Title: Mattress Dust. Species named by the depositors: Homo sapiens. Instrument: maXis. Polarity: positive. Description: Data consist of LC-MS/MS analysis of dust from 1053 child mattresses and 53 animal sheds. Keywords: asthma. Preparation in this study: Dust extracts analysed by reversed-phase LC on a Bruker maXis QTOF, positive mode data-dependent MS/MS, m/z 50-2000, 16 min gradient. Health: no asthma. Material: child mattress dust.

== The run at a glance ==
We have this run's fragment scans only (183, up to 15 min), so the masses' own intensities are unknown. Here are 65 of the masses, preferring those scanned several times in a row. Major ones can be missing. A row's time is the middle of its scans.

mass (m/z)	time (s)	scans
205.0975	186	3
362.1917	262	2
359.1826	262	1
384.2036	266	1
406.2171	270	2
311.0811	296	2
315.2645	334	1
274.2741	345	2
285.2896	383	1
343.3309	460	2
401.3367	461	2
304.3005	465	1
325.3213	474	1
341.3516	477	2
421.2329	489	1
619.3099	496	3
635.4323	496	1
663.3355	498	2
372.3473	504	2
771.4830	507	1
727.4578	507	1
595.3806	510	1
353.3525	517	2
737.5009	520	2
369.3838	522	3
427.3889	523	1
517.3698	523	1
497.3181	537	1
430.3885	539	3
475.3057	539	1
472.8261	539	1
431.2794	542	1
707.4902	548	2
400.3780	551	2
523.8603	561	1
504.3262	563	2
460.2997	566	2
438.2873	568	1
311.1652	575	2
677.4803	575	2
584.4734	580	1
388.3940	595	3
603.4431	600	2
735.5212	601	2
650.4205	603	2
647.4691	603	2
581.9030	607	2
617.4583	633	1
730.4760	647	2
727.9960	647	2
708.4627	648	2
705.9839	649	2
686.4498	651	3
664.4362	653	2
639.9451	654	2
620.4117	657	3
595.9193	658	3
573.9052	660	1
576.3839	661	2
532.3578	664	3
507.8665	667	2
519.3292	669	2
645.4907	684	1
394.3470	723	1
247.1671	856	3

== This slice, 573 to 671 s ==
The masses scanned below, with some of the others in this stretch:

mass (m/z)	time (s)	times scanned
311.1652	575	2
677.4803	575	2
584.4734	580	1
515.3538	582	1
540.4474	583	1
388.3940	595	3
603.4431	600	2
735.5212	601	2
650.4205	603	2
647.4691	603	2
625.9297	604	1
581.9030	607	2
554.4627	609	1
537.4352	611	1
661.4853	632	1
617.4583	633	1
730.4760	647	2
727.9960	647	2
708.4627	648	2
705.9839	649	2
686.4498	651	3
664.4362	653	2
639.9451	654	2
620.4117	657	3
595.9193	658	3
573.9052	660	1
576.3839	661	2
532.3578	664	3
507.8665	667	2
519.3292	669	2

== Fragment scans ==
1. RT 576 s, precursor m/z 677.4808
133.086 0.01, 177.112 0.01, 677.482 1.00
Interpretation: Tentatively CCCCCCCCCCCCCCOCCOCCOCCOCCOCCOCCOCCOCCOCCOCCO or a related isomer (C34H70O11, [M+Na]+). Class: Organooxygen compounds. This ion alone may not settle the call.
Assigned peaks: 133.086: C6H13O3+; 177.112: C8H17O4+; 677.482: C34H70NaO11+ (precursor)

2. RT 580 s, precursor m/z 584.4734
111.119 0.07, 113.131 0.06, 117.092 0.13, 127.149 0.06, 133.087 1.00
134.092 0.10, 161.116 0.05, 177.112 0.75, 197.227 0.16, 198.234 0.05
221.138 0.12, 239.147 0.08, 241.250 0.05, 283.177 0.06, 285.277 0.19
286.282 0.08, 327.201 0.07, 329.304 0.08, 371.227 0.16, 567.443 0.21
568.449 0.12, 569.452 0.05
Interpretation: Tentatively CCCCCCCCCCCCCCOCCOCCOCCOCCOCCOCCOCCOCCO or a related isomer (C30H62O9, [M+NH4]+). Class: Organooxygen compounds.
Assigned peaks: 111.119: C8H15+; 113.131: C8H17+; 117.092: C6H13O2+; 127.149: C9H19+; 133.087: C6H13O3+; 161.116: C8H17O3+; 177.112: C8H17O4+; 197.227: C14H29+; 221.138: C10H21O5+; 239.147: C10H23O6+; 241.250: C16H33O+; 283.177: C12H27O7+; 285.277: C18H37O2+; 327.201: C14H31O8+; 371.227: C16H35O9+; 567.443: C30H63O9+

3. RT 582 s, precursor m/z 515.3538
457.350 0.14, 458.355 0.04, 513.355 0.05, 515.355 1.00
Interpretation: The ion is C26H52NaO8+. A better scan would help confirm this.

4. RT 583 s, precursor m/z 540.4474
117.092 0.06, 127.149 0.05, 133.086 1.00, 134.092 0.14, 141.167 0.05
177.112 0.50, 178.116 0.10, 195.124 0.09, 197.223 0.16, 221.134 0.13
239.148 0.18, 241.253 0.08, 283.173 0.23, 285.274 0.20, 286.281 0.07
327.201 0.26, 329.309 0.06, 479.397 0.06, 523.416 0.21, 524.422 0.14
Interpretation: Ion C28H62NO8+, likely [M+NH4]+ of C28H58O8; structure open. Class: Organooxygen compounds. A better scan would help confirm this.
Assigned peaks: 117.092: C6H13O2+; 127.149: C9H19+; 195.124: C8H19O5+; 239.148: C10H23O6+; 241.253: C16H33O+; 283.173: C12H27O7+; 327.201: C14H31O8+; 479.397: C26H55O7+; 523.416: C28H59O8+
Chance of each structure for C28H58O8 [M+NH4]+: CCCCCCCCCCCCCCOCCOCCOCCOCCOCCOCCOCCO, p=0.36; other, p=0.64

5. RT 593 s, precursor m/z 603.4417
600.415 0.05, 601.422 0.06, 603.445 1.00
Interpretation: Tentative composition C31H64NaO9+. A better scan would help confirm this.

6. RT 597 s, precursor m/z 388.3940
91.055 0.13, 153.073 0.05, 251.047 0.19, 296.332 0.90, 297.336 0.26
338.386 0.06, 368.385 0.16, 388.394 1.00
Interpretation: Likely N-Benzyldimethylstearyl ammonium, CCCCCCCCCCCCCCCCCC[N+](C)(C)Cc1ccccc1 or a close isomer (C27H50N, [M]+). Class: Benzene and substituted derivatives.
Assigned peaks: 91.055: C7H7+; 296.332: C20H42N+; 388.394: C27H50N+ (precursor)

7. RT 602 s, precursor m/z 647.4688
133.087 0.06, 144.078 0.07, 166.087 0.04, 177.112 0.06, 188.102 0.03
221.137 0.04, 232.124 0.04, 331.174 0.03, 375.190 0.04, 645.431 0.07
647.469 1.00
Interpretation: Ion C33H68NaO10+, likely [M+Na]+ of C33H68O10; structure open. A better scan would help confirm this.
Assigned peaks: 133.087: C6H13O3+; 177.112: C8H17O4+; 221.137: C10H21O5+; 647.469: C33H68NaO10+ (precursor)
Chance of each structure for C33H68O10 [M+Na]+: CCCCCCCCCCCCCCCOCCOCCOCCOCCOCCOCCOCCOCCOCCO, p=0.15; CCCCCCCCCCCCOCC(C)OCC(C)OCC(C)OCCOCCOCCOCCOCCOCCO, p=0.06; CCCCCCCCCCCCCOCCOCCOCCOCCOCCOCCOCCOCCOCCOCC, p=0.05; other, p=0.74

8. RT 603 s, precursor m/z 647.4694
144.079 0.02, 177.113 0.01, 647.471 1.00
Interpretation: Ion C33H68NaO10+, likely [M+Na]+ of C33H68O10; structure open. A better scan would help confirm this.
Assigned peaks: 177.113: C8H17O4+; 647.471: C33H68NaO10+ (precursor)
Chance of each structure for C33H68O10 [M+Na]+: CCCCCCCCCCCCCCCOCCOCCOCCOCCOCCOCCOCCOCCOCCO, p=0.17; CCCCCCCCCCCCOCC(C)OCC(C)OCC(C)OCCOCCOCCOCCOCCOCCO, p=0.07; CCCCCCCCCCCCCOCCOCCOCCOCCOCCOCCOCCOCCOCCOCC, p=0.06; other, p=0.70

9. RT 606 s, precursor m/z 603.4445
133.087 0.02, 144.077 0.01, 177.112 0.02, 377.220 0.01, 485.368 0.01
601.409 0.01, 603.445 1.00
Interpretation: Ion C31H64NaO9+, likely [M+Na]+ of C31H64O9; structure open.
Chance of each structure for C31H64O9 [M+Na]+: CCCCCCCCCCCCCOCCOCCOCCOCCOCCOCCOCCOCCOCC, p=0.16; CCCCCCCCCCCCCCCOCCOCCOCCOCCOCCOCCOCCOCCO, p=0.05; CCCCCCCCCCCCOCC(C)OCC(C)OCC(C)OCCOCCOCCOCCOCCO, p=0.04; other, p=0.75

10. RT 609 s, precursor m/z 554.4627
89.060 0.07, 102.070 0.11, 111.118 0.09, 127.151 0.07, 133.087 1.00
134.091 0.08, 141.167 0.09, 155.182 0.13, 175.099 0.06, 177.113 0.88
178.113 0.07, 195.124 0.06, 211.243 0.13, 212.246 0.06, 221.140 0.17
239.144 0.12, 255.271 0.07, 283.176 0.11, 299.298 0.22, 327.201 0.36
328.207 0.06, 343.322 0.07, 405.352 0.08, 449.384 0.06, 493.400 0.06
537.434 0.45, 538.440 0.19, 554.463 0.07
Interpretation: Tentatively CCCCCCCCCCCCCCCOCCOCCOCCOCCOCCOCCOCCO or a related isomer (C29H60O8, [M+NH4]+). Class: Organooxygen compounds.
Assigned peaks: 111.118: C8H15+; 195.124: C8H19O5+; 211.243: C15H31+; 255.271: C17H35O+; 283.176: C12H27O7+; 299.298: C19H39O2+; 327.201: C14H31O8+; 449.384: C25H53O6+; 537.434: C29H61O8+; 554.463: C29H64NO8+ (precursor)

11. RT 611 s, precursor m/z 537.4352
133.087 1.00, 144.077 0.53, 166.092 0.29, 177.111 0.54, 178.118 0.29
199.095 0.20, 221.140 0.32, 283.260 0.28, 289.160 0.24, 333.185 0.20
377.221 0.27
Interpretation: Comes out with scan 10, and together they fit one molecule, C29H60O8, as [M+NH4]+ there and [M+H]+ here. That would make the ion C29H61O8+.
Assigned peaks: 199.095: C10H15O4+; 283.260: C18H35O2+
Chance of each structure for C29H60O8 [M+H]+: CCCCCCCCCCCCCCCOCCOCCOCCOCCOCCOCCOCCO, p=0.44; CCCCCCCCCCCCCOCC(C)OCC(C)OCCOCCOCCOCCOCCO, p=0.04; other, p=0.52

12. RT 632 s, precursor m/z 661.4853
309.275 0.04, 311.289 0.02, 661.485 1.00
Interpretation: Tentatively CCCCCCCCCCCCCCCCOCCOCCOCCOCCOCCOCCOCCOCCOCCO or a related isomer (C34H70O10, [M+Na]+). Class: Organooxygen compounds. This ion alone may not settle the call.
Assigned peaks: 309.275: C18H38NaO2+; 661.485: C34H70NaO10+ (precursor)

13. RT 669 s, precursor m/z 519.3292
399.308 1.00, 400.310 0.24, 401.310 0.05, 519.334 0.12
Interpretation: Ion C28H48NaO7+, likely [M+Na]+ of C28H48O7; structure open.
Chance of each structure for C28H48O7 [M+Na]+: CCCCCCCCCCCCCOCCOCCOCCOCCOC(=O)c1ccccc1O (in silico), p=0.12; other, p=0.88

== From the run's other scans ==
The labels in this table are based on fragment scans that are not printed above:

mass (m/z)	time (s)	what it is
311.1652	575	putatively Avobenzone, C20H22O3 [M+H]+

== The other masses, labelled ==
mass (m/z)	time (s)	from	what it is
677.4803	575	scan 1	tentatively CCCCCCCCCCCCCCOCCOCCOCCOCCOCCOCCOCCOCCOCCOCCO or an isomer, C34H70O11 [M+Na]+, usually a lab contaminant
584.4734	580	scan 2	tentatively CCCCCCCCCCCCCCOCCOCCOCCOCCOCCOCCOCCOCCO or an isomer, C30H62O9 [M+NH4]+, usually a lab contaminant
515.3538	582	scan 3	probably C26H52NaO8+
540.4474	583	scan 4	probably C28H58O8 [M+NH4]+
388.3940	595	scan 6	likely N-Benzyldimethylstearyl ammonium or an isomer, C27H50N [M]+, usually a lab contaminant
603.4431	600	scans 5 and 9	probably C31H64O9 [M+Na]+
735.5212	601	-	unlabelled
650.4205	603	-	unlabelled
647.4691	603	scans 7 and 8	probably C33H68O10 [M+Na]+
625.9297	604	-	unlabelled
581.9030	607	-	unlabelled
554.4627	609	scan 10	tentatively CCCCCCCCCCCCCCCOCCOCCOCCOCCOCCOCCOCCO or an isomer, C29H60O8 [M+NH4]+, usually a lab contaminant
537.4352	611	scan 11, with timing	probably [M+H]+ of the molecule that gives 554.4627 (tentatively CCCCCCCCCCCCCCCOCCOCCOCCOCCOCCOCCOCCO or an isomer), usually a lab contaminant
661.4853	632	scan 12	tentatively CCCCCCCCCCCCCCCCOCCOCCOCCOCCOCCOCCOCCOCCOCCO or an isomer, C34H70O10 [M+Na]+, usually a lab contaminant
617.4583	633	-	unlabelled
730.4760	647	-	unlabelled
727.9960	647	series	likely a PEG-type polymer or detergent, in a series with steps of C2H4O
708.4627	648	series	likely a PEG-type polymer or detergent, in a series with steps of C2H4O
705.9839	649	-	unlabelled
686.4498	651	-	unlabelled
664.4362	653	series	likely a PEG-type polymer or detergent, in a series with steps of C2H4O
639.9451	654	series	likely a PEG-type polymer or detergent, in a series with steps of C2H4O
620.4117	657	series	likely a PEG-type polymer or detergent, in a series with steps of C2H4O
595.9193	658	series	likely a PEG-type polymer or detergent, in a series with steps of C2H4O
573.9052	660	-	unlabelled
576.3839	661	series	likely a PEG-type polymer or detergent, in a series with steps of C2H4O
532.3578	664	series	likely a PEG-type polymer or detergent, in a series with steps of C2H4O
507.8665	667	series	likely a PEG-type polymer or detergent, in a series with steps of C2H4O
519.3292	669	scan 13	probably C28H48O7 [M+Na]+

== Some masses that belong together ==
- At 609 s, 2 masses probably come from one molecule, tentatively CCCCCCCCCCCCCCCOCCOCCOCCOCCOCCOCCOCCO or an isomer (C29H60O8), usually a lab contaminant: 554.4627 [M+NH4]+ and 537.4352 [M+H]+.